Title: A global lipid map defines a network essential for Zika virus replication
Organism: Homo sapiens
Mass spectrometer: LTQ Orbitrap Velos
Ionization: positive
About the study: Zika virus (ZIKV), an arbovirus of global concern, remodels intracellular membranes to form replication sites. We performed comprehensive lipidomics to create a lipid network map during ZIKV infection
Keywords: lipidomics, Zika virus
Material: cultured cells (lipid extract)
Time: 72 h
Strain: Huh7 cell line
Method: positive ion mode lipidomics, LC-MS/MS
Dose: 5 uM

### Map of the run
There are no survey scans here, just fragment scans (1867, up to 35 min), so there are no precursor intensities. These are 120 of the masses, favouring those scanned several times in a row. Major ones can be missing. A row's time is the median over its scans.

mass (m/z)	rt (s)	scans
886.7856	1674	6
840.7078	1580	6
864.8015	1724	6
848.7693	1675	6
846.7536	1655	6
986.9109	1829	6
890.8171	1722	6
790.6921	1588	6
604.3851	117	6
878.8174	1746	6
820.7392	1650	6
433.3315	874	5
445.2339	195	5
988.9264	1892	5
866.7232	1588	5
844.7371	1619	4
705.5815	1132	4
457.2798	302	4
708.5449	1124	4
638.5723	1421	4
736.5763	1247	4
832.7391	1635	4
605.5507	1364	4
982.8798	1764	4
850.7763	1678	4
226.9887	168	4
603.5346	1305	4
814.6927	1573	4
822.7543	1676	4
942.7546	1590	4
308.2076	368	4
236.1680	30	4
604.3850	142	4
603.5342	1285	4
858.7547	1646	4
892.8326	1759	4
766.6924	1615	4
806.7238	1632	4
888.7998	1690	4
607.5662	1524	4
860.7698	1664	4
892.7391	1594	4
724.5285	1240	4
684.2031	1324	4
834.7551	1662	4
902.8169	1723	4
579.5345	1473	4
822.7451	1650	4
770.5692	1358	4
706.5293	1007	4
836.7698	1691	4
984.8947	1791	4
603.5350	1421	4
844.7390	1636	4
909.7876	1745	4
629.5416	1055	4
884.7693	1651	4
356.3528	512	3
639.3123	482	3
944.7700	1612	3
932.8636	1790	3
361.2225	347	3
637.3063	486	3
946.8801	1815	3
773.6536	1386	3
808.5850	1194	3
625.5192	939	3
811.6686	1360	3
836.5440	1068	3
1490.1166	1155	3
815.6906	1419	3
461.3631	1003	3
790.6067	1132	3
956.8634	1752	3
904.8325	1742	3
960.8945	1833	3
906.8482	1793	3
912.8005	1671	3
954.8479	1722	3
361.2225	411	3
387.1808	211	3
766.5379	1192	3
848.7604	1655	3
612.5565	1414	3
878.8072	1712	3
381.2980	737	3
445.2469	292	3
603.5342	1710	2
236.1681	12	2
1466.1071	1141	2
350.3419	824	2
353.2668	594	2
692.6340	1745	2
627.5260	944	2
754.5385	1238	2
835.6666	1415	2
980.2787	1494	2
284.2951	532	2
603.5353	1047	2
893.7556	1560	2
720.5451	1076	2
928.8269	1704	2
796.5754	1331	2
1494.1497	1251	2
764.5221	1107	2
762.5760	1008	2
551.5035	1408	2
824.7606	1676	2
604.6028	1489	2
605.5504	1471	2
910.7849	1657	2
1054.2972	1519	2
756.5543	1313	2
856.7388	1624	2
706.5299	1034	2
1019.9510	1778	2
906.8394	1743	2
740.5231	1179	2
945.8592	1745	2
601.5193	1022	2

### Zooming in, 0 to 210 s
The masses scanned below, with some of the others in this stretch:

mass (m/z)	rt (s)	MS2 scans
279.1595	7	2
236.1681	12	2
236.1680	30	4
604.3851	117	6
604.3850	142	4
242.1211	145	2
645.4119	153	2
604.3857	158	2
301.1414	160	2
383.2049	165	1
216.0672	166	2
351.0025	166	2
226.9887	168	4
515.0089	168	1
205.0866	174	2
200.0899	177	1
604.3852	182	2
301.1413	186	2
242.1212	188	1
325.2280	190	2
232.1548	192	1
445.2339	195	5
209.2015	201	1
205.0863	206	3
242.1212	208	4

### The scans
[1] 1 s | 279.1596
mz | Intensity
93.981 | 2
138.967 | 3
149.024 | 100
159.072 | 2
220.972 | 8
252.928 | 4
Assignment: Ion C16H23O4+, likely [M+H]+ of C16H22O4; structure open.

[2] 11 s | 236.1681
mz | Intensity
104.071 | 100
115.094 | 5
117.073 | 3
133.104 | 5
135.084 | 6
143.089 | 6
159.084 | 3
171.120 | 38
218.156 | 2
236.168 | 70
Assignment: Tentative formulas, best first: C11H26NO2S+ 0.88. If right, neutral C11H25NO2S, [M+H]+. Assuming C11H26NO2S+: fragments: 171.120 C10H19S+, 104.071 C4H10NO2+.

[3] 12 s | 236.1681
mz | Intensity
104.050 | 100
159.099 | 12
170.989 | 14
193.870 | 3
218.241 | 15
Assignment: Tentative formulas, best first: C11H26NO2S+ 0.08.

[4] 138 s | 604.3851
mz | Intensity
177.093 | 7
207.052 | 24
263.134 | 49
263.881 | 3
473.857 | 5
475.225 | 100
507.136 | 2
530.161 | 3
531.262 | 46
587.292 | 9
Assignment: Ion formula C34H54NO8+; adduct and structure open. A better scan would help confirm this.

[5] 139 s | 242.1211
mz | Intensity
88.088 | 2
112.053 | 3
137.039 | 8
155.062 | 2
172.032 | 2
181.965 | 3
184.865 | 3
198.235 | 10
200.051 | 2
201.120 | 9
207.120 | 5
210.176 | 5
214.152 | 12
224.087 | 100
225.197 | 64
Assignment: Tentative composition C12H20NO2S+. A better scan would help confirm this.

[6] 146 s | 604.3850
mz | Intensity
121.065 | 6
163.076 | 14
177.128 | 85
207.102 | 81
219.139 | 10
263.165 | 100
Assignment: Fragment formulas: 263.165 C16H23O3+, 219.139 C14H19O2+, 207.102 C12H15O3+, 177.128 C12H17O+, 163.076 C10H11O2+, 121.065 C8H9O+. [M+NH4]+ of C34H50O8, probably Cc1cc(CCC(=O)OCCOCCOCCOC(=O)CCc2cc(C)c(O)c(C(C)(C)C)c2)cc(C(C)(C)C)c1O.
Possible structures for C34H50O8 [M+NH4]+ (probability): Cc1cc(CCC(=O)OCCOCCOCCOC(=O)CCc2cc(C)c(O)c(C(C)(C)C)c2)cc(C(C)(C)C)c1O: 0.83; none of these: 0.17

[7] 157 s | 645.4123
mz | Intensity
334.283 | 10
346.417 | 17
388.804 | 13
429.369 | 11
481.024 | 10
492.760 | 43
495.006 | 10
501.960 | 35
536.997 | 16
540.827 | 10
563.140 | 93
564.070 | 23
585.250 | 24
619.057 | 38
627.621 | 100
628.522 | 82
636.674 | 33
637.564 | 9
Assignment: Tentative composition C36H57N2O8+. This ion alone may not settle the call. Much of the strong signal is not assigned to this ion.

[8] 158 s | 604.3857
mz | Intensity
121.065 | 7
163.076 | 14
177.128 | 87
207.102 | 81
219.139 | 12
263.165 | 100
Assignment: [M+NH4]+ of C34H50O8, probably Cc1cc(CCC(=O)OCCOCCOCCOC(=O)CCc2cc(C)c(O)c(C(C)(C)C)c2)cc(C(C)(C)C)c1O. Likely class: Benzene and substituted derivatives.
Possible structures for C34H50O8 [M+NH4]+ (probability): Cc1cc(CCC(=O)OCCOCCOCCOC(=O)CCc2cc(C)c(O)c(C(C)(C)C)c2)cc(C(C)(C)C)c1O: 0.83; none of these: 0.17

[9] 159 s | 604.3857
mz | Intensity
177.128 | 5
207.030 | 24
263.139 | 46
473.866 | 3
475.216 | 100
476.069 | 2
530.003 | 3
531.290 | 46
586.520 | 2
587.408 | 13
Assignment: Ion formula C34H54NO8+; adduct and structure open. A better scan would help confirm this.

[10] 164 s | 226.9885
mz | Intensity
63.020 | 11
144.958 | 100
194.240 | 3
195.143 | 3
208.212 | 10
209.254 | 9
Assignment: Likely salt cluster ion: C4H7O5Na4+. A better scan would help confirm this.

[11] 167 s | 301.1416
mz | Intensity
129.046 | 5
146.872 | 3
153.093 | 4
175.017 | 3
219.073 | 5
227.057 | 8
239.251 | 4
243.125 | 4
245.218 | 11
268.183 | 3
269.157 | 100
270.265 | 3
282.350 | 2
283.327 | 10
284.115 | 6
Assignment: Ion formula C16H22NaO4+; adduct and structure open. This ion alone may not settle the call. Much of the strong signal is not assigned to this ion.

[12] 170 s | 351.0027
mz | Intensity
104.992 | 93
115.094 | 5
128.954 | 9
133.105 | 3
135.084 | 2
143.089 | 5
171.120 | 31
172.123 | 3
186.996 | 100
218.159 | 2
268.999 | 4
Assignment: Likely salt cluster ion: C8H12O8Na5+.

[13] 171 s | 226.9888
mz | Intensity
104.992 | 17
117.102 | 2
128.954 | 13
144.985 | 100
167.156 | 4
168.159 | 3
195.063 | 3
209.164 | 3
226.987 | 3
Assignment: Likely salt cluster ion: C4H7O5Na4+.

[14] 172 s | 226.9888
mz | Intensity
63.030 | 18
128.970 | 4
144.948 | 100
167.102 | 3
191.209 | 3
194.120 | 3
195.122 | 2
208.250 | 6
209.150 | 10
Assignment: Likely salt cluster ion: C4H7O5Na4+. A better scan would help confirm this.

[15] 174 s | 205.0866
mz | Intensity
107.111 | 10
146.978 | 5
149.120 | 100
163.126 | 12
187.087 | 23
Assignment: Reads as siloxane background ion. A better scan would help confirm this.

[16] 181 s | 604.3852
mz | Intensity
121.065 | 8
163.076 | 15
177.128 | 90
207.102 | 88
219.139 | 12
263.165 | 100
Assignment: Fragment formulas: 263.165 C16H23O3+, 177.128 C12H17O+. [M+NH4]+ of C34H50O8, probably Cc1cc(CCC(=O)OCCOCCOCCOC(=O)CCc2cc(C)c(O)c(C(C)(C)C)c2)cc(C(C)(C)C)c1O.
Possible structures for C34H50O8 [M+NH4]+ (probability): Cc1cc(CCC(=O)OCCOCCOCCOC(=O)CCc2cc(C)c(O)c(C(C)(C)C)c2)cc(C(C)(C)C)c1O: 0.83; none of these: 0.17

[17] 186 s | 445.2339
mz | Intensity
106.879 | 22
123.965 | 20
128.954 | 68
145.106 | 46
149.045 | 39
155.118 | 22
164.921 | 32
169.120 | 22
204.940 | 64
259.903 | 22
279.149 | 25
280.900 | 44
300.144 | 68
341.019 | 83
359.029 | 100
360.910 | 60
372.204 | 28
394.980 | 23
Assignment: Reads as siloxane background ion.

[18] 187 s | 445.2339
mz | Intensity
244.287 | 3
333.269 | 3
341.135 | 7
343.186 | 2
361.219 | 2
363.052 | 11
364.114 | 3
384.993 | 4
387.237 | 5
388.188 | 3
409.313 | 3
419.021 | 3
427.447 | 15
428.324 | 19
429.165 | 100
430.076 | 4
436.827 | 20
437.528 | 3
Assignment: Reads as siloxane background ion. A better scan would help confirm this.

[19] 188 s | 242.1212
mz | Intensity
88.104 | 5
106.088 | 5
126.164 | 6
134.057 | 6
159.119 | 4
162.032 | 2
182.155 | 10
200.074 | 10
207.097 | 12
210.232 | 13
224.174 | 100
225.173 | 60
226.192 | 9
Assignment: Tentative composition C12H20NO2S+. A better scan would help confirm this. Much of the strong signal is not assigned to this ion.

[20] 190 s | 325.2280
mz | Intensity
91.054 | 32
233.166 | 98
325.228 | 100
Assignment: [M]+ of C21H29N2O, probably Denatonium, CC[N+](CC)(CC(=O)Nc1c(C)cccc1C)Cc1ccccc1.
Possible structures for C21H29N2O [M]+ (probability): Denatonium, CC[N+](CC)(CC(=O)Nc1c(C)cccc1C)Cc1ccccc1: 0.90; none of these: 0.10

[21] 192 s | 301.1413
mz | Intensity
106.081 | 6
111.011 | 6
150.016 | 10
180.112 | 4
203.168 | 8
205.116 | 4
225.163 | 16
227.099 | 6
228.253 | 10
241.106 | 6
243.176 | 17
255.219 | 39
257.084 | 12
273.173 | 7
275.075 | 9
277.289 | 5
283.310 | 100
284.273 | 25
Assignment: Ion formula C16H22NaO4+; adduct and structure open. This ion alone may not settle the call. Much of the strong signal is not assigned to this ion.

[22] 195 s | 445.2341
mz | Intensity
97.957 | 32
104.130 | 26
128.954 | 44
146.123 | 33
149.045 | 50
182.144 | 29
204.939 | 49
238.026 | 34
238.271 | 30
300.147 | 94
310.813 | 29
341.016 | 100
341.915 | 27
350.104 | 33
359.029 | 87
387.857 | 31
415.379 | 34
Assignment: Reads as siloxane background ion. A better scan would help confirm this.

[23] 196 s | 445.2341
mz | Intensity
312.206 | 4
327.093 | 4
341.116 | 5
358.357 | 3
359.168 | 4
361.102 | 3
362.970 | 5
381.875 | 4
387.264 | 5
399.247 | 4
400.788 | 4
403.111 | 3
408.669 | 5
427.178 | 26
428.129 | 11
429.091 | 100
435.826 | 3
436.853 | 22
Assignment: Reads as siloxane background ion. A better scan would help confirm this.

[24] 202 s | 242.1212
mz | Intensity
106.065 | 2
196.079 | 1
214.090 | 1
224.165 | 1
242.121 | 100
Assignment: Precursor loses C2H4 to 214.090, C2H6O to 196.079. Assigned ions: 214.090 C10H16NO2S+, 196.079 C10H14NOS+, 106.065 C7H8N+. Ion C12H20NO2S+, likely [M+H]+ of C12H19NO2S; structure open.

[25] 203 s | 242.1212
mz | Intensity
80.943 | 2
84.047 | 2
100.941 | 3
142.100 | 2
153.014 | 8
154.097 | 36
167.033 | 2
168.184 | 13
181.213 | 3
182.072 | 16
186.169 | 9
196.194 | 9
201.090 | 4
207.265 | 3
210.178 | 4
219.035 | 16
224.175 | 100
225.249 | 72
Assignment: Tentative composition C12H20NO2S+. A better scan would help confirm this. Much of the strong signal is not assigned to this ion.

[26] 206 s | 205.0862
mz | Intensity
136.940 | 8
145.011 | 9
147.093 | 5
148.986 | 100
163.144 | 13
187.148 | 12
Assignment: Tentative composition C12H13O3+. A better scan would help confirm this. Much of the strong signal is not assigned to this ion.

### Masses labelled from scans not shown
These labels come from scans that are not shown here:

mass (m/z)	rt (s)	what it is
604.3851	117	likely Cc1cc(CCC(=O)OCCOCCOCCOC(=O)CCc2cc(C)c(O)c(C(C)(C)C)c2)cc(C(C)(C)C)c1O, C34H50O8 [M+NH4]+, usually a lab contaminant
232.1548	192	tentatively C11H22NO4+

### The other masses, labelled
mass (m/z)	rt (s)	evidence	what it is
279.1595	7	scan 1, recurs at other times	probably C16H22O4 [M+H]+ (perhaps background, or a peak's tail)
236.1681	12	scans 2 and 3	unassigned
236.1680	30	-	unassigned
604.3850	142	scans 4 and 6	likely Cc1cc(CCC(=O)OCCOCCOCCOC(=O)CCc2cc(C)c(O)c(C(C)(C)C)c2)cc(C(C)(C)C)c1O, C34H50O8 [M+NH4]+, usually a lab contaminant
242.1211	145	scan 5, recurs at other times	tentatively C12H20NO2S+ (perhaps background, or a peak's tail)
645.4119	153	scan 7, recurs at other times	tentatively C36H57N2O8+ (the spectrum may be mixed) (perhaps background, or a peak's tail)
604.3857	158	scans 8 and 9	likely Cc1cc(CCC(=O)OCCOCCOCCOC(=O)CCc2cc(C)c(O)c(C(C)(C)C)c2)cc(C(C)(C)C)c1O, C34H50O8 [M+NH4]+, usually a lab contaminant
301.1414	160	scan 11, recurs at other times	probably C16H22NaO4+ (the spectrum may be mixed) (perhaps background, or a peak's tail)
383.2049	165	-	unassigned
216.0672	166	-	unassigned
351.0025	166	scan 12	probably a salt cluster ion
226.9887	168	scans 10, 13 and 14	probably a salt cluster ion
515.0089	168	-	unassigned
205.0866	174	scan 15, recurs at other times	probably a siloxane background ion (perhaps background, or a peak's tail)
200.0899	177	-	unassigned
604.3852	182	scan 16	likely Cc1cc(CCC(=O)OCCOCCOCCOC(=O)CCc2cc(C)c(O)c(C(C)(C)C)c2)cc(C(C)(C)C)c1O, C34H50O8 [M+NH4]+, usually a lab contaminant
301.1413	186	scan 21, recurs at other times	probably C16H22NaO4+ (the spectrum may be mixed) (perhaps background, or a peak's tail)
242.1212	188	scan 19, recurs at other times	tentatively C12H20NO2S+ (the spectrum may be mixed) (perhaps background, or a peak's tail)
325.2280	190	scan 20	likely Denatonium, C21H29N2O [M]+, usually a lab contaminant
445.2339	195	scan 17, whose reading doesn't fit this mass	unassigned
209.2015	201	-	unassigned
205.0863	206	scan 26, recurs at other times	tentatively C12H13O3+ (the spectrum may be mixed) (perhaps background, or a peak's tail)
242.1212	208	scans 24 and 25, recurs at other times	probably C12H19NO2S [M+H]+ (perhaps background, or a peak's tail)